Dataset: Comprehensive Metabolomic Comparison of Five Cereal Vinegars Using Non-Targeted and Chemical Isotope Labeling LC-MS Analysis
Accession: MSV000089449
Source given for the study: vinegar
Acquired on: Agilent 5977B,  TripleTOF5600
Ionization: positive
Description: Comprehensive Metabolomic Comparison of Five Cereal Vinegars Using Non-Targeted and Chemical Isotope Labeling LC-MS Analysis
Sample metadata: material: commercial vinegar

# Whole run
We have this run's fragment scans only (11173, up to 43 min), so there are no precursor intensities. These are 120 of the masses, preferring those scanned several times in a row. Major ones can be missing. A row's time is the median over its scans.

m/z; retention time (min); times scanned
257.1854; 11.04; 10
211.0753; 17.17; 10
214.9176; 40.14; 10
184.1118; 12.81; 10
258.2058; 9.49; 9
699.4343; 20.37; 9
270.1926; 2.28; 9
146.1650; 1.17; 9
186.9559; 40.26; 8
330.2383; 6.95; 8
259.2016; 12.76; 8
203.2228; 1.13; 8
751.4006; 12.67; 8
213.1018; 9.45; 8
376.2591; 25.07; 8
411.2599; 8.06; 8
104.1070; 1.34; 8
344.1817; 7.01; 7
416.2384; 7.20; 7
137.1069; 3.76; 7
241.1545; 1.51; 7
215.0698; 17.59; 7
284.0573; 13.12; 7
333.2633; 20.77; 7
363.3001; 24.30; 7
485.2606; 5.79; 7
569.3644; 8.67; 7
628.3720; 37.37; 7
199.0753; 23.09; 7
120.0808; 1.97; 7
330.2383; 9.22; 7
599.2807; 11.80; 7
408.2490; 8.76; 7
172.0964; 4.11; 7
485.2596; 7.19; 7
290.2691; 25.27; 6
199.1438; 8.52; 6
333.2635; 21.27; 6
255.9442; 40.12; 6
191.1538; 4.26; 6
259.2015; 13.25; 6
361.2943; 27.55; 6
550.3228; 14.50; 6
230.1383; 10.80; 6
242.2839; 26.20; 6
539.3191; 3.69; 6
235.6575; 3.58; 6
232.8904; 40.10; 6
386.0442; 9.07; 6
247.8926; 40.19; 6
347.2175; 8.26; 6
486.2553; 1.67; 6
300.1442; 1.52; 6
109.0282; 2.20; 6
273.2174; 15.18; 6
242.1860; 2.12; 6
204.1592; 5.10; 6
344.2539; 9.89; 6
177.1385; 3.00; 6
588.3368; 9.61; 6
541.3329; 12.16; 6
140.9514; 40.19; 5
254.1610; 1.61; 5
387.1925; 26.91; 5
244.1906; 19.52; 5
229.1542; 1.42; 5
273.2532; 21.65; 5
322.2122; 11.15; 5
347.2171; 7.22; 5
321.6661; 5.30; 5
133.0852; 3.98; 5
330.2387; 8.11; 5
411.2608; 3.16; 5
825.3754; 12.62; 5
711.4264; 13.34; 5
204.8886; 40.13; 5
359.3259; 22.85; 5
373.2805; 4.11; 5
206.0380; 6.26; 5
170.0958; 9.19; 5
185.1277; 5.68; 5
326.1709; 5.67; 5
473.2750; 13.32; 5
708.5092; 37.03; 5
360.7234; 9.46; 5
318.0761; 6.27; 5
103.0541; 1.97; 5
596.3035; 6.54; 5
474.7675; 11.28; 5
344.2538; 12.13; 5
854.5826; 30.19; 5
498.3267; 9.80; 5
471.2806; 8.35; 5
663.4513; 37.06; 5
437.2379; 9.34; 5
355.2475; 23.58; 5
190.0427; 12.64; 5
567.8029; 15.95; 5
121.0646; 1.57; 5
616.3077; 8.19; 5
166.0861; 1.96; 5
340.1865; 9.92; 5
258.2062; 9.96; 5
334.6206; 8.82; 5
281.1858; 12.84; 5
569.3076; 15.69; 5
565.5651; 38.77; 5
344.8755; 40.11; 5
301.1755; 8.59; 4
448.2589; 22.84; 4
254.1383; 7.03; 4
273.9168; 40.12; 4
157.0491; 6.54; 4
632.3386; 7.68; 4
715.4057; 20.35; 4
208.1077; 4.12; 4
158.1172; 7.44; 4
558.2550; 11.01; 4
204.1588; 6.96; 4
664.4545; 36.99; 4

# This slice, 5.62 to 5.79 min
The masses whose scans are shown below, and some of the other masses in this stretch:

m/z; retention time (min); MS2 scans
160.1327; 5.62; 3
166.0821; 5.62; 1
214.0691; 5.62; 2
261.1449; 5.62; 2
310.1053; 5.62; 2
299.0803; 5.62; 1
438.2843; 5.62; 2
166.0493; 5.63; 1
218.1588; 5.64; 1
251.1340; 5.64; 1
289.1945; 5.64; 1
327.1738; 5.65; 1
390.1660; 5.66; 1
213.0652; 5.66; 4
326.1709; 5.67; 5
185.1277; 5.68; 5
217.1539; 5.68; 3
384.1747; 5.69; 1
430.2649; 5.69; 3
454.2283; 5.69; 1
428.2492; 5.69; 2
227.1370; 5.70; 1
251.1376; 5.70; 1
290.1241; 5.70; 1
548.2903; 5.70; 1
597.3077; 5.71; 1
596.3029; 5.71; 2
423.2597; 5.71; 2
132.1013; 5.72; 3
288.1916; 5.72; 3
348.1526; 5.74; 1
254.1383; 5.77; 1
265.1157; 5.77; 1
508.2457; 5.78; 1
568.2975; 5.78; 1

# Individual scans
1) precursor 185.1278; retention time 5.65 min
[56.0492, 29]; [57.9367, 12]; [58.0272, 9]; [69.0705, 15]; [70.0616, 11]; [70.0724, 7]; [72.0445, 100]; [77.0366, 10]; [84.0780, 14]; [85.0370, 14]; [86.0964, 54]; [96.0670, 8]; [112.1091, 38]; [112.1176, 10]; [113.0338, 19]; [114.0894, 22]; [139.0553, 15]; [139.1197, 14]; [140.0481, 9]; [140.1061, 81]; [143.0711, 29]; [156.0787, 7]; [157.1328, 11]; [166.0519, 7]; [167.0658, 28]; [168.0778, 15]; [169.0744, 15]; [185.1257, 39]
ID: C9H17N2O2+; most likely C9H16N2O2 as [M+H]+. No structure assigned. Estimated probability 0.83.
Possible structures for C9H16N2O2 [M+H]+ (probability):
  3-methyl-6-(2-methylpropyl)piperazine-2,5-dione, CC(C)CC1NC(=O)C(C)NC1=O (19%)
  3-[(2S)-Butan-2-yl]-6-methylpiperazine-2,5-dione, CCC(C)C1NC(=O)C(C)NC1=O (10%)
  something else (71%)
Fragment ions:
  157.1328 C8H17N2O+ (CO lost)
  140.1061 C8H14NO+ (CH3NO lost)
  113.0338 C4H5N2O2+ (C5H12 lost)
  86.0964 C5H12N+ (C4H5NO2 lost)
  72.0445 C3H6NO+
  69.0705 C5H9+
  56.0492 C3H6N+

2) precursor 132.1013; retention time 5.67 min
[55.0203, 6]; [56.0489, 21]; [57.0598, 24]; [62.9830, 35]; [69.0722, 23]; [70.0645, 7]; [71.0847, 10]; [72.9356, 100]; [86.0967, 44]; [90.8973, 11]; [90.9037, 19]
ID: Ion formula C6H14NO2+; adduct and structure open. Much of the strong signal is not assigned to this ion.

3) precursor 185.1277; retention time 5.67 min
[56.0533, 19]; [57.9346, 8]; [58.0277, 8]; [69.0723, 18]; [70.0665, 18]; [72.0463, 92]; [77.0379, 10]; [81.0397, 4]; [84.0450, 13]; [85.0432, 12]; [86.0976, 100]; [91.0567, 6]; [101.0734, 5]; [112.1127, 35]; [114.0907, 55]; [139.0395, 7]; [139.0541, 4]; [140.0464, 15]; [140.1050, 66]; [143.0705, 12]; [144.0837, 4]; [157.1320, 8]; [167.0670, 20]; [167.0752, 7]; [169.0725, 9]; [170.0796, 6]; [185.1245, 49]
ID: Ion formula C9H17N2O2+; adduct and structure open. A better scan would help confirm this.

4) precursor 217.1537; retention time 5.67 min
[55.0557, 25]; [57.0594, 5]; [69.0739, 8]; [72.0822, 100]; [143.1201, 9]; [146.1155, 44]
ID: Best ion formula, uncertain: C10H21N2O3+. The call may need more than this one scan.

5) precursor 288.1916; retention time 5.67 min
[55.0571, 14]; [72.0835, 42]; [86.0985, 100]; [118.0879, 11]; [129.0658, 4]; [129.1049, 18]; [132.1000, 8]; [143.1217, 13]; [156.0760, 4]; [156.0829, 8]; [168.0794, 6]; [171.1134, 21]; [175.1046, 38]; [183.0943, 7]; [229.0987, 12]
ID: Ion formula C13H26N3O4+; adduct and structure open. A better scan would help confirm this. Much of the strong signal is not assigned to this ion.

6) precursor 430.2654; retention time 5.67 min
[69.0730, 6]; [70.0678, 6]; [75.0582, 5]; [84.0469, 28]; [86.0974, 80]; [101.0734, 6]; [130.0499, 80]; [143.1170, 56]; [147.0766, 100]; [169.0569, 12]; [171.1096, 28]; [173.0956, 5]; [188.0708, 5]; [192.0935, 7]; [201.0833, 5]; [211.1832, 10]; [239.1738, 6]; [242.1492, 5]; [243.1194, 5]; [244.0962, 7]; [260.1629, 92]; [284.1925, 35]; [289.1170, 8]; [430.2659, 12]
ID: C19H36N5O6+; most likely C19H35N5O6 as [M+H]+. No structure assigned. Estimated probability 0.95.
Possible structures for C19H35N5O6 [M+H]+ (probability):
  CC(C)CC(NC(=O)C(NC(=O)C(C)N)C(C)C)C(=O)NC(CCC(N)=O)C(=O)O (in silico) (9%)
  CCC(C)C(NC(=O)C(NC(=O)C(C)N)C(C)C)C(=O)NC(CCC(N)=O)C(=O)O (in silico) (3%)
  something else (88%)
Fragment ions:
  430.2659 C19H36N5O6+ (precursor)
  284.1925 C9H26N5O5+
  242.1492 C11H20N3O3+
  188.0708 C11H10NO2+
  173.0956 C12H13O+
  147.0766 C5H11N2O3+
  130.0499 C5H8NO3+
  86.0974 C5H12N+

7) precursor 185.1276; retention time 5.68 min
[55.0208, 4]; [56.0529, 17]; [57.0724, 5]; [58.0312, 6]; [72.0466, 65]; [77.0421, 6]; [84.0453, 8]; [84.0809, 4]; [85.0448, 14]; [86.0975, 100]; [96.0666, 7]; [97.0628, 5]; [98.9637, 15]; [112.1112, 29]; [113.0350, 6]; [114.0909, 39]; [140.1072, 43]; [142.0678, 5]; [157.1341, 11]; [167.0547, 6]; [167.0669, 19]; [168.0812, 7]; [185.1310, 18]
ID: C9H17N2O2+; most likely C9H16N2O2 as [M+H]+. No structure assigned. Estimated probability 0.83. Class: Carboxylic acids and derivatives.
Fragment ions:
  157.1341 C8H17N2O+ (CO lost)
  140.1072 C8H14NO+ (CH3NO lost)
  114.0909 C6H12NO+ (C3H5NO lost)
  113.0350 C4H5N2O2+ (C5H12 lost)
  112.1112 C7H14N+ (C2H3NO2 lost)
  86.0975 C5H12N+ (C4H5NO2 lost)
  84.0809 C5H10N+
  84.0453 C4H6NO+

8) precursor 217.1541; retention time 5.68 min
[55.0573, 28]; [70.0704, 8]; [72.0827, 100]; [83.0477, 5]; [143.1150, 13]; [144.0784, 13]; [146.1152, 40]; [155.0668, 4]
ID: Best ion formula, uncertain: C10H21N2O3+. The call may need more than this one scan. Much of the strong signal is not assigned to this ion.

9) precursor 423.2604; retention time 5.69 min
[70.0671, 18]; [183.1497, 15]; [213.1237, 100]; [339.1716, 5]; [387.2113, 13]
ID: C21H35N4O5+; most likely C21H34N4O5 as [M+H]+. No structure assigned. Estimated probability 0.96.
Possible structures for C21H34N4O5 [M+H]+ (probability):
  CCC(C)C(NC(=O)C1CCCN1)C(=O)N1CCCC1C(=O)N1CCCC1C(=O)O (in silico) (8%)
  CC(C)CC(NC(=O)C1CCCN1)C(=O)N1CCCC1C(=O)N1CCCC1C(=O)O (in silico) (4%)
  something else (88%)
Fragment ions:
  213.1237 C10H17N2O3+
  183.1497 C10H19N2O+

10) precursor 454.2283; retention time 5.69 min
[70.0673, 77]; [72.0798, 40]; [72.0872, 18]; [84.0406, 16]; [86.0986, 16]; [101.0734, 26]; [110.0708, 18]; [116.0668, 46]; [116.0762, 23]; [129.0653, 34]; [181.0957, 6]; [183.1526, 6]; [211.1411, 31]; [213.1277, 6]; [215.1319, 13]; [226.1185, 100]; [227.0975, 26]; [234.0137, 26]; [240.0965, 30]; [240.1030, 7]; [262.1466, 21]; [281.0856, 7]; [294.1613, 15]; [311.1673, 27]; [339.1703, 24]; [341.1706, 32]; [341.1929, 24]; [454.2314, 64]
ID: Best ion formula, uncertain: C20H32N5O7+. Estimated probability 0.54.
Fragment ions:
  454.2314 C20H32N5O7+ (precursor)
  341.1706 C16H25N2O6+
  294.1613 C18H20N3O+
  262.1466 C18H18N2+•
  240.1030 C15H14NO2+
  240.0965 C10H14N3O4+
  227.0975 C5H15N4O6+
  226.1185 C10H16N3O3+
  215.1319 C14H17NO+•
  213.1277 C15H17O+
  211.1411 C6H19N4O4+
  129.0653 C5H9N2O2+
  110.0708 C5H8N3+
  72.0798 C4H10N+

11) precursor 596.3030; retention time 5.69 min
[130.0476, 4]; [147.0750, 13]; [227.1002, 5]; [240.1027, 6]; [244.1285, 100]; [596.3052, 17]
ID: Ion formula C26H42N7O9+; adduct and structure open. Estimated probability 0.99. Class: Polypeptides.
Fragment ions:
  596.3052 C26H42N7O9+ (precursor)
  244.1285 C10H18N3O4+
  240.1027 C15H14NO2+

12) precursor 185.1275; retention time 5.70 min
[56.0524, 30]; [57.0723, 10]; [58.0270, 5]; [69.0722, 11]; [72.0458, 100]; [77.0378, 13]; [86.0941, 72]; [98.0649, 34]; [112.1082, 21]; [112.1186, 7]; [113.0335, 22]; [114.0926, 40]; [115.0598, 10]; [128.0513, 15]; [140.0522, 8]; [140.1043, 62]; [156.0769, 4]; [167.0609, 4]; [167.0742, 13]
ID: Best ion formula, uncertain: C9H17N2O2+. Much of the strong signal is not assigned to this ion.

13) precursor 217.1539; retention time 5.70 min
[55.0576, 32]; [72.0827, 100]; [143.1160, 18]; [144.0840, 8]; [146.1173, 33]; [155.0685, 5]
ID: Best ion formula, uncertain: C10H21N2O3+. The call may need more than this one scan. Much of the strong signal is not assigned to this ion.

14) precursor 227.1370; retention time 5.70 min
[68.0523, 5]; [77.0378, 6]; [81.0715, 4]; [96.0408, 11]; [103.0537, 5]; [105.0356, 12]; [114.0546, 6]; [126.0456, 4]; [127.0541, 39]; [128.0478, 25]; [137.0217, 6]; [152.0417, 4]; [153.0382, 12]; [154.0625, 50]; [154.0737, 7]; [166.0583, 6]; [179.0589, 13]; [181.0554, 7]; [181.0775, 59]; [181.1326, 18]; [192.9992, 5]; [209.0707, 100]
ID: Best ion formula, uncertain: C11H19N2O3+. The call may need more than this one scan. Much of the strong signal is not assigned to this ion.

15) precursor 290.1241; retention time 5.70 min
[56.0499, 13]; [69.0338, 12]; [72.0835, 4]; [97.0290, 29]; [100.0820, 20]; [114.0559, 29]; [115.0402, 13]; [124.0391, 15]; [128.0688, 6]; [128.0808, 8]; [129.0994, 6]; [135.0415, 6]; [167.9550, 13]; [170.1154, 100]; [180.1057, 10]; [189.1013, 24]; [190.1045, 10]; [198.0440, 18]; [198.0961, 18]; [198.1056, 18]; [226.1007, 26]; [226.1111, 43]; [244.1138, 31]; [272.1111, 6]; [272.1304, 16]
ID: Small ions: 114.0559 C5H8NO2+, 97.0290 C5H5O2+, 56.0499 C3H6N+.

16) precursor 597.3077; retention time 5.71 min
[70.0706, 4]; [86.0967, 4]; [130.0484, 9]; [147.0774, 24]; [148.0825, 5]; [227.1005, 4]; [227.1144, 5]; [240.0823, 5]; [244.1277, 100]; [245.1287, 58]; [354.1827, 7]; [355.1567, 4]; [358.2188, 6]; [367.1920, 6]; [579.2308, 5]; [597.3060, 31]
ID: C26H42N7O9+; most likely C26H41N7O9 as [M+H]+. No structure assigned. What was isolated is the M+1 isotope of that ion. Estimated probability 0.84.

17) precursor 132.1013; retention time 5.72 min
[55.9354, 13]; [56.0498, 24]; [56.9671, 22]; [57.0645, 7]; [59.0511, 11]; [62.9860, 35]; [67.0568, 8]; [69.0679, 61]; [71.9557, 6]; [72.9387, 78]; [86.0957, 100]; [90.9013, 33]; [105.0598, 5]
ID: Tentatively Isoleucine, CCC(C)C(N)C(=O)O or a related isomer (C6H13NO2, [M+H]+). Much of the strong signal is not assigned to this ion.

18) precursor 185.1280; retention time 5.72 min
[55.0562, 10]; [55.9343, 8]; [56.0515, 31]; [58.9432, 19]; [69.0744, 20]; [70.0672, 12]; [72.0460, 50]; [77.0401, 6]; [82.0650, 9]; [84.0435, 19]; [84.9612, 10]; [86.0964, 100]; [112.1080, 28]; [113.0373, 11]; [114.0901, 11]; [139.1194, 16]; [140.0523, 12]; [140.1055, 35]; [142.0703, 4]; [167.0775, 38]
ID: Small ions: 86.0964 C5H12N+, 82.0650 C5H8N+.

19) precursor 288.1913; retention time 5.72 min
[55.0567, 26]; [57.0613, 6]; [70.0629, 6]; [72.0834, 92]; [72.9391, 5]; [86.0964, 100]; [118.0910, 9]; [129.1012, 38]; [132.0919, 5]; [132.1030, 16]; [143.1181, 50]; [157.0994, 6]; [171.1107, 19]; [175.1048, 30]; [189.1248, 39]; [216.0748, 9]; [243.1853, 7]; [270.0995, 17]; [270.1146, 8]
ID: Small ions: 132.1030 C6H14NO2+, 86.0964 C5H12N+.

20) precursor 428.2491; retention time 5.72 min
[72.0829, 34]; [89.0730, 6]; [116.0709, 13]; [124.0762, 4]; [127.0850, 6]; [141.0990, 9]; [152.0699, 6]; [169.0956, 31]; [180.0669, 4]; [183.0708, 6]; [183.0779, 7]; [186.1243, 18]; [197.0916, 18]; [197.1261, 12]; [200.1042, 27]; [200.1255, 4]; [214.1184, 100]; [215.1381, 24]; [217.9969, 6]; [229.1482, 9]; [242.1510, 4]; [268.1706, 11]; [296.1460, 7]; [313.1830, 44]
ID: C19H34N5O6+; most likely C19H33N5O6 as [M+H]+. No structure assigned. Estimated probability 0.98. Class: Carboxylic acids and derivatives.
Possible structures for C19H33N5O6 [M+H]+ (probability):
  CC(C)C(N)C(=O)NC(CC(N)=O)C(=O)NC(C(=O)N1CCCC1C(=O)O)C(C)C (in silico) (10%)
  CC(C)C(NC(=O)C(N)CC(N)=O)C(=O)NC(C(=O)N1CCCC1C(=O)O)C(C)C (in silico) (6%)
  something else (84%)
Fragment ions:
  242.1510 C11H20N3O3+
  214.1184 C9H16N3O3+
  200.1042 C8H14N3O3+
  197.1261 C5H17N4O4+
  197.0916 C9H13N2O3+
  186.1243 C8H16N3O2+
  183.0779 C8H11N2O3+
  180.0669 C9H10NO3+
  169.0956 C6H11N5O+•
  152.0699 C8H10NO2+
  124.0762 C7H10NO+
  116.0709 C5H10NO2+

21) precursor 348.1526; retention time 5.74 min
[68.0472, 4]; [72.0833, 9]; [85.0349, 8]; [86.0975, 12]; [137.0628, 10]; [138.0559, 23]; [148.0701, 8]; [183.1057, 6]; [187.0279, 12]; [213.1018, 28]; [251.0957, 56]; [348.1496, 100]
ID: Small ions: 138.0559 C7H8NO2+, 86.0975 C5H12N+.

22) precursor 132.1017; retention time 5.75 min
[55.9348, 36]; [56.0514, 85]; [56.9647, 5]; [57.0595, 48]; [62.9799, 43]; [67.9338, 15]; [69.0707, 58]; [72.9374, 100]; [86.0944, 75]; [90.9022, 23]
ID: Ion formula C6H14NO2+; adduct and structure open. Much of the strong signal is not assigned to this ion.

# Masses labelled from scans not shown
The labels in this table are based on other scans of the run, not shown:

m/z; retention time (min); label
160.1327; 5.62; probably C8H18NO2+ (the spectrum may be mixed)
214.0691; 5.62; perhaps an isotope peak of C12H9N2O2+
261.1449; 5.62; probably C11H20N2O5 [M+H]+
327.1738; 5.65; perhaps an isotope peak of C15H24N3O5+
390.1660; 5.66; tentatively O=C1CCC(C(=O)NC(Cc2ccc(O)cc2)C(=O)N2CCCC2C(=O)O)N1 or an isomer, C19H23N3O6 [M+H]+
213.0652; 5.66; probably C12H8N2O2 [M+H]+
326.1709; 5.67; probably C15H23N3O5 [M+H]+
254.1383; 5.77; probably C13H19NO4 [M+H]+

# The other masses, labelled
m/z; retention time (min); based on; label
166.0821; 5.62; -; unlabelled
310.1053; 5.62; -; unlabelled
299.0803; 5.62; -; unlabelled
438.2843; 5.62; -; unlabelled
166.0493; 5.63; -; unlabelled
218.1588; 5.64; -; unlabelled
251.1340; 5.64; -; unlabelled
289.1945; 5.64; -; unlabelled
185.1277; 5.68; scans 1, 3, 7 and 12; probably C9H16N2O2 [M+H]+
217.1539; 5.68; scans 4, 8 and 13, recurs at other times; tentatively C10H21N2O3+ (perhaps background, or a peak's tail)
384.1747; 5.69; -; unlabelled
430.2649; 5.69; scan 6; probably C19H35N5O6 [M+H]+
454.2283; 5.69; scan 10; tentatively C20H32N5O7+
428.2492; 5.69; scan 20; probably C19H33N5O6 [M+H]+
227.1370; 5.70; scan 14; tentatively C11H19N2O3+ (the spectrum may be mixed)
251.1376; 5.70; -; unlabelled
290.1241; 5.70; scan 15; unlabelled
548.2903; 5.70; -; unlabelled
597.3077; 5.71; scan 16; perhaps an isotope peak of C26H42N7O9+
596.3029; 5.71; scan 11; C26H42N7O9+
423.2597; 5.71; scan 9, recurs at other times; probably C21H34N4O5 [M+H]+ (perhaps background, or a peak's tail)
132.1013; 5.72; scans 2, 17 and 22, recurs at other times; tentatively Isoleucine or an isomer, C6H13NO2 [M+H]+ (the spectrum may be mixed) (perhaps background, or a peak's tail)
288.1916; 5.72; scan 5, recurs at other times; probably C13H26N3O4+ (the spectrum may be mixed) (perhaps background, or a peak's tail)
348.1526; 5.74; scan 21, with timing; probably [M+Na]+ of the molecule that gives 326.1709 (C15H23N3O5)
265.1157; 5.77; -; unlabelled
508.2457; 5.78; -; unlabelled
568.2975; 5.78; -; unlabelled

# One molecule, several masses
- At 5.67 min, 2 masses probably come from one molecule, C15H23N3O5: 326.1709 [M+H]+ and 348.1526 [M+Na]+.